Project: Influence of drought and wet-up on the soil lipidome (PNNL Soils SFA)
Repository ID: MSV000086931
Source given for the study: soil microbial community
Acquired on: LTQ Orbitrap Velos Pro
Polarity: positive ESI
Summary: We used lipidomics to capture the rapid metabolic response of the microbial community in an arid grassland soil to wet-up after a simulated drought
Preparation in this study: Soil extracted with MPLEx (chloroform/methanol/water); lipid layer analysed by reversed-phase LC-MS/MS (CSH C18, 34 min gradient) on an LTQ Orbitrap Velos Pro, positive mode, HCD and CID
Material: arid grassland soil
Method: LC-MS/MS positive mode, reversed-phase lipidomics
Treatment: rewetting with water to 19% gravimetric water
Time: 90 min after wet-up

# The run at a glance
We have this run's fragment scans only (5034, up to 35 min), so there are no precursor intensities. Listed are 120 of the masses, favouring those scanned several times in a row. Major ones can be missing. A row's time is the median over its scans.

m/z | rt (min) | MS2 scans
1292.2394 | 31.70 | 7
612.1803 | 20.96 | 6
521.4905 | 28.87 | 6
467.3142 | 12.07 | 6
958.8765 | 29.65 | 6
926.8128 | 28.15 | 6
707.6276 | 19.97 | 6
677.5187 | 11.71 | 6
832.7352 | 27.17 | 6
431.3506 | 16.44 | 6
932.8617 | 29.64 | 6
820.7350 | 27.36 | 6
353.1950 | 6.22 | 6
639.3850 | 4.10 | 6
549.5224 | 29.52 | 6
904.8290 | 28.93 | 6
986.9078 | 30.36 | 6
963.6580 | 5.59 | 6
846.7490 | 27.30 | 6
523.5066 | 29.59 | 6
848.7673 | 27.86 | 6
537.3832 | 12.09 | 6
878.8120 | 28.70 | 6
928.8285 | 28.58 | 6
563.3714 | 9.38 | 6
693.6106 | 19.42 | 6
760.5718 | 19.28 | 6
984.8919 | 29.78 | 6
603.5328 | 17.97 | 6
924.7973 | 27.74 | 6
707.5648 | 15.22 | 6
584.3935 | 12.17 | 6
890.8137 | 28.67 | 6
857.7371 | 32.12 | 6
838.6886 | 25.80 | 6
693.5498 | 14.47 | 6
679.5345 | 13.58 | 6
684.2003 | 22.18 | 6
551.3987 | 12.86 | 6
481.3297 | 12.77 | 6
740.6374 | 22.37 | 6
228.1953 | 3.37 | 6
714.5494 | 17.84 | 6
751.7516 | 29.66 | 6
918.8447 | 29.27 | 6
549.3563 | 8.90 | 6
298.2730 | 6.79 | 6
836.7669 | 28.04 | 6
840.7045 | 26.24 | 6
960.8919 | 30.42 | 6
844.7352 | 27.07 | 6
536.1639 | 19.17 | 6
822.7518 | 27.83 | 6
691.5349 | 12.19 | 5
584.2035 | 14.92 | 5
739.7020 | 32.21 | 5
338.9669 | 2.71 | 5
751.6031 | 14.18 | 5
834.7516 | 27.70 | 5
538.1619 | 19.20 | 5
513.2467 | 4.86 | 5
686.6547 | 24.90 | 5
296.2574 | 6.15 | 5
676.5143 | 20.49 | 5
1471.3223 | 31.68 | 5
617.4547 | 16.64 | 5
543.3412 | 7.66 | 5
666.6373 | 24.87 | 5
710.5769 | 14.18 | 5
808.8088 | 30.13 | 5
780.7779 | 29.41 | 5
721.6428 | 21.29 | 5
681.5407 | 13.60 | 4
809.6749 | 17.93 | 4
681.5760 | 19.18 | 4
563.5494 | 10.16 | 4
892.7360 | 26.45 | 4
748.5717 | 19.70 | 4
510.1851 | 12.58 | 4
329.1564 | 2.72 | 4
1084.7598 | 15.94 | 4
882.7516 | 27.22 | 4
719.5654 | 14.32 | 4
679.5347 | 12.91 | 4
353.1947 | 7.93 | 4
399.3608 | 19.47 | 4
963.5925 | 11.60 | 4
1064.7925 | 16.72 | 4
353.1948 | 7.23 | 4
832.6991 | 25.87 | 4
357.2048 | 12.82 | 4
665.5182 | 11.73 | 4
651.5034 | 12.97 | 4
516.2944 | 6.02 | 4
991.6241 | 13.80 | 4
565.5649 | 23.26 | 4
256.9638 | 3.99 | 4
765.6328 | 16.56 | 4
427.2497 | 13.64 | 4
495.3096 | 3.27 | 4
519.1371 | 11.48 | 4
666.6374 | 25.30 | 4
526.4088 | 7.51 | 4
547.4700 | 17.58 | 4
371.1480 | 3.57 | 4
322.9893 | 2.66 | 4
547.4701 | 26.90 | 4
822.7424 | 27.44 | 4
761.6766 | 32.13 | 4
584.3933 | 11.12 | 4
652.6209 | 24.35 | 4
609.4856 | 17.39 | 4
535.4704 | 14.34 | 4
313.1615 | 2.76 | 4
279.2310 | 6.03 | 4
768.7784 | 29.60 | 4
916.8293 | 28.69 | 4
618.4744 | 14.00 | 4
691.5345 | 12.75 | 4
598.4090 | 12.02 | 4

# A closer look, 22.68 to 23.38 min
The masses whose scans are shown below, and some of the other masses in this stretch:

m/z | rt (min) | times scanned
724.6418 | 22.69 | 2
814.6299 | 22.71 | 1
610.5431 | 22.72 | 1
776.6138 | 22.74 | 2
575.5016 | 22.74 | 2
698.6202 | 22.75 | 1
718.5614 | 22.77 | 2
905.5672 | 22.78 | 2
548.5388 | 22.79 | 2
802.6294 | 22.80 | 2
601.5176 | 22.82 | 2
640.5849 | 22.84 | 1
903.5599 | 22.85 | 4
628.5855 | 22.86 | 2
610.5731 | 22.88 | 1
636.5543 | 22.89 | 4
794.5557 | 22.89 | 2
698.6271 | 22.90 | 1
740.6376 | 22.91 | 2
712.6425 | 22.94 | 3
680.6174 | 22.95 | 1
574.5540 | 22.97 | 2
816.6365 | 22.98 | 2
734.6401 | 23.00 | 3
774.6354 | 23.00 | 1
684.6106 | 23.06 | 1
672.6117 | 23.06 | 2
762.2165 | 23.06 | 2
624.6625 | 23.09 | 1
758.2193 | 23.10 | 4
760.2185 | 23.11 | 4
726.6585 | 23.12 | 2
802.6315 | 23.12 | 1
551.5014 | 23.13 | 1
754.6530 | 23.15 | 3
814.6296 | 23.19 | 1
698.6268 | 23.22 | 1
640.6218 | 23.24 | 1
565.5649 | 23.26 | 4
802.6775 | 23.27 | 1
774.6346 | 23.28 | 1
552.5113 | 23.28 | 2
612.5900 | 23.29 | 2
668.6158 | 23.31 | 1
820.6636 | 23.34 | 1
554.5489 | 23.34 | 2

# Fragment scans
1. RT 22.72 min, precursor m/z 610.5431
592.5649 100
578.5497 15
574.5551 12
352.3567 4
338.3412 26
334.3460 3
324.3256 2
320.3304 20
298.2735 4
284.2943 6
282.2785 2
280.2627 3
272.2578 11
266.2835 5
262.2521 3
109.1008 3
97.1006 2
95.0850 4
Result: Reads as inorganic or metal-containing ion. A better scan would help confirm this. Confidence 0.52.

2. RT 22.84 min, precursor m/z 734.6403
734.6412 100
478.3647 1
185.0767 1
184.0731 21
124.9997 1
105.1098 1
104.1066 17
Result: Tentatively the lipid PC O-34:0 (C42H88NO6P, [M+H]+). Confidence 0.57.
Fragment ions:
- 734.6412: precursor
- 184.0731: C5H15NO4P+
- 104.1066: C5H14NO+

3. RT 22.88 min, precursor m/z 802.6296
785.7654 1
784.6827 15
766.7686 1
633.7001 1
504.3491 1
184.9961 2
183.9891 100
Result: Best ion formula, uncertain: C45H89NO8P+. A better scan would help confirm this.

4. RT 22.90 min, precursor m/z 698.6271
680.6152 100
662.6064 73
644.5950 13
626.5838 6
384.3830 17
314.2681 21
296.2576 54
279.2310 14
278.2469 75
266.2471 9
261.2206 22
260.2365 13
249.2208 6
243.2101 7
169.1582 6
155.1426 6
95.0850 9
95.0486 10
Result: C42H84NO6+; most likely C42H83NO6 as [M+H]+. No structure assigned. Confidence 0.99.
Fragment ions:
- 680.6152: C42H82NO5+ (H2O lost)
- 662.6064: C42H80NO4+ (2 H2O lost)
- 644.5950: C42H78NO3+ (3 H2O lost)
- 626.5838: C42H76NO2+
- 384.3830: C24H50NO2+
- 314.2681: C18H36NO3+
- 296.2576: C18H34NO2+
- 279.2310: C18H31O2+
- 278.2469: C18H32NO+
- 266.2471: C17H32NO+
- 261.2206: C18H29O+
- 260.2365: C18H30N+
- 249.2208: C17H29O+
- 243.2101: C18H27+
- 169.1582: C11H21O+
- 155.1426: C10H19O+
- 95.0850: C7H11+
- 95.0486: C6H7O+

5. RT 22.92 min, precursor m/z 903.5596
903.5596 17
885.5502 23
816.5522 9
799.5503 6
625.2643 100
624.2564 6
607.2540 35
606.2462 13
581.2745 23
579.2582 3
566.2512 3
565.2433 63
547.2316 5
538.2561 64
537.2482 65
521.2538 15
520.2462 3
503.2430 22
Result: [M+H]+ of C55H74N4O7; a weak lead is C=Cc1c(C)c2cc3nc(c4c5nc(cc6[nH]c(cc1[nH]2)c(C)c6CC)C(C)=C5C(=O)OC4(O)C(=O)OC)C(CCC(=O)OCC=C(C)CCCC(C)CCCC(C)CCCC(C)C)C3C or something close to it. Confidence 0.63. Class: Tetrapyrroles and derivatives.
Fragment ions:
- 903.5596: precursor
- 885.5502: C55H73N4O6+ (H2O lost)
- 625.2643: C35H37N4O7+
- 607.2540: C35H35N4O6+
- 606.2462: C37H36NO7+
- 581.2745: C34H37N4O5+
- 565.2433: C33H33N4O5+
- 547.2316: C33H31N4O4+
- 538.2561: C34H36NO5+
- 537.2482: C32H33N4O4+

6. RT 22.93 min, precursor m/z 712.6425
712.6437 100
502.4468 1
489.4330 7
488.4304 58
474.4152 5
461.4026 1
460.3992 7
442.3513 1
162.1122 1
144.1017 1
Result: Best ion formula, uncertain: C43H86NO6+. Confidence 0.52.
Fragment ions:
- 712.6437: precursor
- 488.4304: C28H58NO5+
- 474.4152: C27H56NO5+
- 460.3992: C26H54NO5+

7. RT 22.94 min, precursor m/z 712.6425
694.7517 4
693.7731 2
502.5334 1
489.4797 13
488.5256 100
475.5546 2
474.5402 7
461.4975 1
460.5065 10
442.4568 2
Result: Best ion formula, uncertain: C43H86NO6+.

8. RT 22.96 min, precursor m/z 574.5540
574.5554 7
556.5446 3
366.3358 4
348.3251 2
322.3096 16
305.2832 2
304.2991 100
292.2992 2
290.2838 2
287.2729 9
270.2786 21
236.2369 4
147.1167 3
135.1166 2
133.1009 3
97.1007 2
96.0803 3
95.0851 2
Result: The ion is C38H72NO2+. Confidence 0.98.
Fragment ions:
- 574.5554: precursor
- 366.3358: C23H44NO2+
- 322.3096: C21H40NO+
- 304.2991: C21H38N+
- 287.2729: C21H35+
- 270.2786: C17H36NO+
- 236.2369: C16H30N+

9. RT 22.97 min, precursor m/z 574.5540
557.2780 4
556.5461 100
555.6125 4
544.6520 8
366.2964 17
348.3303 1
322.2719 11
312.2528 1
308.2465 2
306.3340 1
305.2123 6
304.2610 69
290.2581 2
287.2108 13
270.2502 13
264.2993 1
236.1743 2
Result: Best ion formula, uncertain: C38H72NO2+.

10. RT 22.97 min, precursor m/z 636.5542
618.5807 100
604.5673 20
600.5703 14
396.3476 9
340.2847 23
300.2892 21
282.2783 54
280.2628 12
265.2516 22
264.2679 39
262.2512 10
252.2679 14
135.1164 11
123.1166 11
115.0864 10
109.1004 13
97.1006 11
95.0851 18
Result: The ion is C39H74NO5+. Confidence 0.99. Class: Glycerolipids.
Fragment ions:
- 396.3476: C24H46NO3+
- 340.2847: C20H38NO3+
- 300.2892: C18H38NO2+
- 282.2783: C18H36NO+
- 280.2628: C18H34NO+
- 265.2516: C18H33O+
- 264.2679: C18H34N+
- 262.2512: C18H32N+
- 252.2679: C17H34N+
- 135.1164: C10H15+
- 123.1166: C9H15+
- 109.1004: C8H13+
- 97.1006: C7H13+
- 95.0851: C7H11+

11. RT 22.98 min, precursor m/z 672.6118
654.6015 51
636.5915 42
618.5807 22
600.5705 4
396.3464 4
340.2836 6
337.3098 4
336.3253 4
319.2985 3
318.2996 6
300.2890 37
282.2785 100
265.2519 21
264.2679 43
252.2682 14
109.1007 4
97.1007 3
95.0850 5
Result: Tentatively the lipid Cer 40:0;O5 (C40H81NO6, [M+H]+). Confidence 0.68.
Fragment ions:
- 654.6015: C40H80NO5+ (H2O lost)
- 636.5915: C40H78NO4+ (2 H2O lost)
- 618.5807: C40H76NO3+ (3 H2O lost)
- 600.5705: C40H74NO2+
- 340.2836: C20H38NO3+
- 337.3098: C22H41O2+
- 336.3253: C22H42NO+
- 318.2996: C18H40NO3+
- 300.2890: C18H38NO2+
- 282.2785: C18H36NO+
- 265.2519: C18H33O+
- 264.2679: C18H34N+
- 252.2682: C17H34N+
- 109.1007: C8H13+
- 95.0850: C7H11+

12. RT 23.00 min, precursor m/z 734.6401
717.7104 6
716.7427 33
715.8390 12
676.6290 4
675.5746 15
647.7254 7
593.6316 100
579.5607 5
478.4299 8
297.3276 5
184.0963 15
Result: Best ion formula, uncertain: C42H89NO6P+. A better scan would help confirm this.

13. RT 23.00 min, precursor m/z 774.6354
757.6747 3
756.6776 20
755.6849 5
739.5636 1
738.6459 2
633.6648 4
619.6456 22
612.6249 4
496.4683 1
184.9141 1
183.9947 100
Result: Best ion formula, uncertain: C44H89NO7P+. A better scan would help confirm this.

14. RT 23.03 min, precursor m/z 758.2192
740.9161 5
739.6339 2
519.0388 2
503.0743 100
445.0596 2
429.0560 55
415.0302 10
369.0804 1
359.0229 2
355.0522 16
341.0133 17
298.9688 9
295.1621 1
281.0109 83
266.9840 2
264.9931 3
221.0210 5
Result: Reads as siloxane background ion. A better scan would help confirm this. Confidence 0.93.

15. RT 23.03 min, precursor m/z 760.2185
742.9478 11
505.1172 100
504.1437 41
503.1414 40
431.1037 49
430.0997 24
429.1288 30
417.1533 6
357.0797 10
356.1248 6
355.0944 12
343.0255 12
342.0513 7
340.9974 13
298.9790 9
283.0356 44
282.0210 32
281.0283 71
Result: Reads as siloxane background ion. A better scan would help confirm this. Confidence 0.93.

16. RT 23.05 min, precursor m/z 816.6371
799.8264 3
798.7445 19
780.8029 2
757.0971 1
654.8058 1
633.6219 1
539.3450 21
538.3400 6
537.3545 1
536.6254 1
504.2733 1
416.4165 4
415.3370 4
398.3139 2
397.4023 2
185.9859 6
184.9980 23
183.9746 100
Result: Best ion formula, uncertain: C46H89NO8P+. What was isolated is the M+2 isotope of that ion.

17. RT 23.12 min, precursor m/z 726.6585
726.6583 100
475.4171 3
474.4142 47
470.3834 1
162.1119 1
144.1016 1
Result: The ion is C44H88NO6+. Confidence 0.96.
Fragment ions:
- 726.6583: precursor
- 474.4142: C27H56NO5+

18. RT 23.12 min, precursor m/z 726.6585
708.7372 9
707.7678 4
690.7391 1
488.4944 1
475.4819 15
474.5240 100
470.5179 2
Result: The ion is C44H88NO6+. A better scan would help confirm this.

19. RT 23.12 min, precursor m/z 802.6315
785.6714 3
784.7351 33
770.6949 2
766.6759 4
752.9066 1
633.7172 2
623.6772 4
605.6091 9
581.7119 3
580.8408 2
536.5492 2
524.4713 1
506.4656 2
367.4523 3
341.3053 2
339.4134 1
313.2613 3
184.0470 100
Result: Best ion formula, uncertain: C45H89NO8P+. A better scan would help confirm this. Some main peaks are unassigned, so the spectrum may be mixed.

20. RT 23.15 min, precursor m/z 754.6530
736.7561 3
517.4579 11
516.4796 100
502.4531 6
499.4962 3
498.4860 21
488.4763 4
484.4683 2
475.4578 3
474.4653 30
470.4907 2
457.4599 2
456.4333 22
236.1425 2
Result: The ion is C45H88NO7+. A better scan would help confirm this.

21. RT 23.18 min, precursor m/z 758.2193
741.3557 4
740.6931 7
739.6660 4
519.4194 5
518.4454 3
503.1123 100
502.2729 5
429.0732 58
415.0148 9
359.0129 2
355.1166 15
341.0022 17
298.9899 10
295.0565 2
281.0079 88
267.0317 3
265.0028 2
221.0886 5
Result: Reads as siloxane background ion. A better scan would help confirm this. Confidence 0.93.

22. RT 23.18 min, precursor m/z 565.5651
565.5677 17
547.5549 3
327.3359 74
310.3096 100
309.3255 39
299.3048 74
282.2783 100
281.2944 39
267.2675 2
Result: Likely N-[2-(hexadecanoylamino)ethyl]octadecanamide, CCCCCCCCCCCCCCCCCC(=O)NCCNC(=O)CCCCCCCCCCCCCCC or a close isomer (C36H72N2O2, [M+H]+). Confidence 0.73. Class: Fatty Acyls.
Fragment ions:
- 565.5677: precursor
- 327.3359: C20H43N2O+
- 310.3096: C20H40NO+
- 309.3255: C20H41N2+
- 299.3048: C18H39N2O+
- 282.2783: C18H36NO+
- 281.2944: C18H37N2+

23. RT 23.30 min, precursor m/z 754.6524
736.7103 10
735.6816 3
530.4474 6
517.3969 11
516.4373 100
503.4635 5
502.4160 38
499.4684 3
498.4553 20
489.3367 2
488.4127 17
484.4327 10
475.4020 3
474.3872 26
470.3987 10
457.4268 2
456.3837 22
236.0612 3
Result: Best ion formula, uncertain: C45H88NO7+.

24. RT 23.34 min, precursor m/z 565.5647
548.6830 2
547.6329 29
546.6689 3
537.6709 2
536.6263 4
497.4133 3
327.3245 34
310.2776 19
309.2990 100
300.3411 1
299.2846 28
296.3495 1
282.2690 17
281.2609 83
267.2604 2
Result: The ion is C36H73N2O2+. A better scan would help confirm this.

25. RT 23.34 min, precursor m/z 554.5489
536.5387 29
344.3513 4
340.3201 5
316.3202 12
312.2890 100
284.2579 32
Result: Tentatively the lipid Cer 35:0;O2 (C35H71NO3, [M+H]+). Confidence 0.66.
Fragment ions:
- 536.5387: C35H70NO2+ (H2O lost)
- 340.3201: C21H42NO2+
- 316.3202: C19H42NO2+
- 312.2890: C19H38NO2+
- 284.2579: C17H34NO2+

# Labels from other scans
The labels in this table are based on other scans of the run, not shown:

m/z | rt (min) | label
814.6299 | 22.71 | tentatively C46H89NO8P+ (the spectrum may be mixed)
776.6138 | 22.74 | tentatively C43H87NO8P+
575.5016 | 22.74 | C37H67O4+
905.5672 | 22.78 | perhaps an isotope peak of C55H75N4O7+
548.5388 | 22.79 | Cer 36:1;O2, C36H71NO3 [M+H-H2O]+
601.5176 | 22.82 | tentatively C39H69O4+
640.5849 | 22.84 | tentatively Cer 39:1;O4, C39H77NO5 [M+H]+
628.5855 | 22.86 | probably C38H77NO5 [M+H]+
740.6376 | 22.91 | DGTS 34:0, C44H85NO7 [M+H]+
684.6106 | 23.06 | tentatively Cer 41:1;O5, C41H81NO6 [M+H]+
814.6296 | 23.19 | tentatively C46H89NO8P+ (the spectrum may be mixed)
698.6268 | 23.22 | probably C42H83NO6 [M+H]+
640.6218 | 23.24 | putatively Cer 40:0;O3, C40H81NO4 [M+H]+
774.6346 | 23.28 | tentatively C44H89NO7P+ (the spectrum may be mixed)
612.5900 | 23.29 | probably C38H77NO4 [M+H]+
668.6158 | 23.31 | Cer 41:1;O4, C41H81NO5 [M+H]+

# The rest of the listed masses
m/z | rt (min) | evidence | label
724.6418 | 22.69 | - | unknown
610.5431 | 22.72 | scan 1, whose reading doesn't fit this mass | unknown
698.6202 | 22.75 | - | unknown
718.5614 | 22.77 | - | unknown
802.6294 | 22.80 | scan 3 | tentatively C45H89NO8P+
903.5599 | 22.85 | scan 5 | tentatively C=Cc1c(C)c2cc3nc(c4c5nc(cc6[nH]c(cc1[nH]2)c(C)c6CC)C(C)=C5C(=O)OC4(O)C(=O)OC)C(CCC(=O)OCC=C(C)CCCC(C)CCCC(C)CCCC(C)C)C3C or an isomer, C55H74N4O7 [M+H]+
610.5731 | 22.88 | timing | probably [M+H-H2O]+ of the molecule that gives 628.5855 (C38H77NO5)
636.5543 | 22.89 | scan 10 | C39H74NO5+
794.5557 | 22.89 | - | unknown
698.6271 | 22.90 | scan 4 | probably C42H83NO6 [M+H]+
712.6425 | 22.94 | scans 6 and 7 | tentatively C43H86NO6+
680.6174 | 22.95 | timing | probably [M+H-H2O]+ of the molecule that gives 698.6271 (C42H83NO6)
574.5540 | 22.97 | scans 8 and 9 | C38H72NO2+
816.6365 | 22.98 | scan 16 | perhaps an isotope peak of C46H89NO8P+
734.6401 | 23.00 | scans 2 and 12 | tentatively PC O-34:0, C42H88NO6P [M+H]+
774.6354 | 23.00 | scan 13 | tentatively C44H89NO7P+
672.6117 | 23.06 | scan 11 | tentatively Cer 40:0;O5, C40H81NO6 [M+H]+
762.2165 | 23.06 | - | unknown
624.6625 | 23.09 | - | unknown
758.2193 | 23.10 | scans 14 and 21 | probably a siloxane background ion
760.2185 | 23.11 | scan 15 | probably a siloxane background ion
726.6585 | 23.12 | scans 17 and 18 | C44H88NO6+
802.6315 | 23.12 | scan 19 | tentatively C45H89NO8P+ (the spectrum may be mixed)
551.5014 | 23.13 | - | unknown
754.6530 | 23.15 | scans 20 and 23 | probably C45H88NO7+
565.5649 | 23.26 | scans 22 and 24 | likely N-[2-(hexadecanoylamino)ethyl]octadecanamide or an isomer, C36H72N2O2 [M+H]+, usually a lab contaminant
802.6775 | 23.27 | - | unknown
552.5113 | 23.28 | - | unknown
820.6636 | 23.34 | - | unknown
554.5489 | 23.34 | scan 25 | tentatively Cer 35:0;O2, C35H71NO3 [M+H]+

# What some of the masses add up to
- At 22.86 min, 2 masses probably come from one molecule, C38H77NO5: 628.5855 [M+H]+ and 610.5731 [M+H-H2O]+.
- At 22.90 min, 2 masses probably come from one molecule, C42H83NO6: 698.6271 [M+H]+ and 680.6174 [M+H-H2O]+.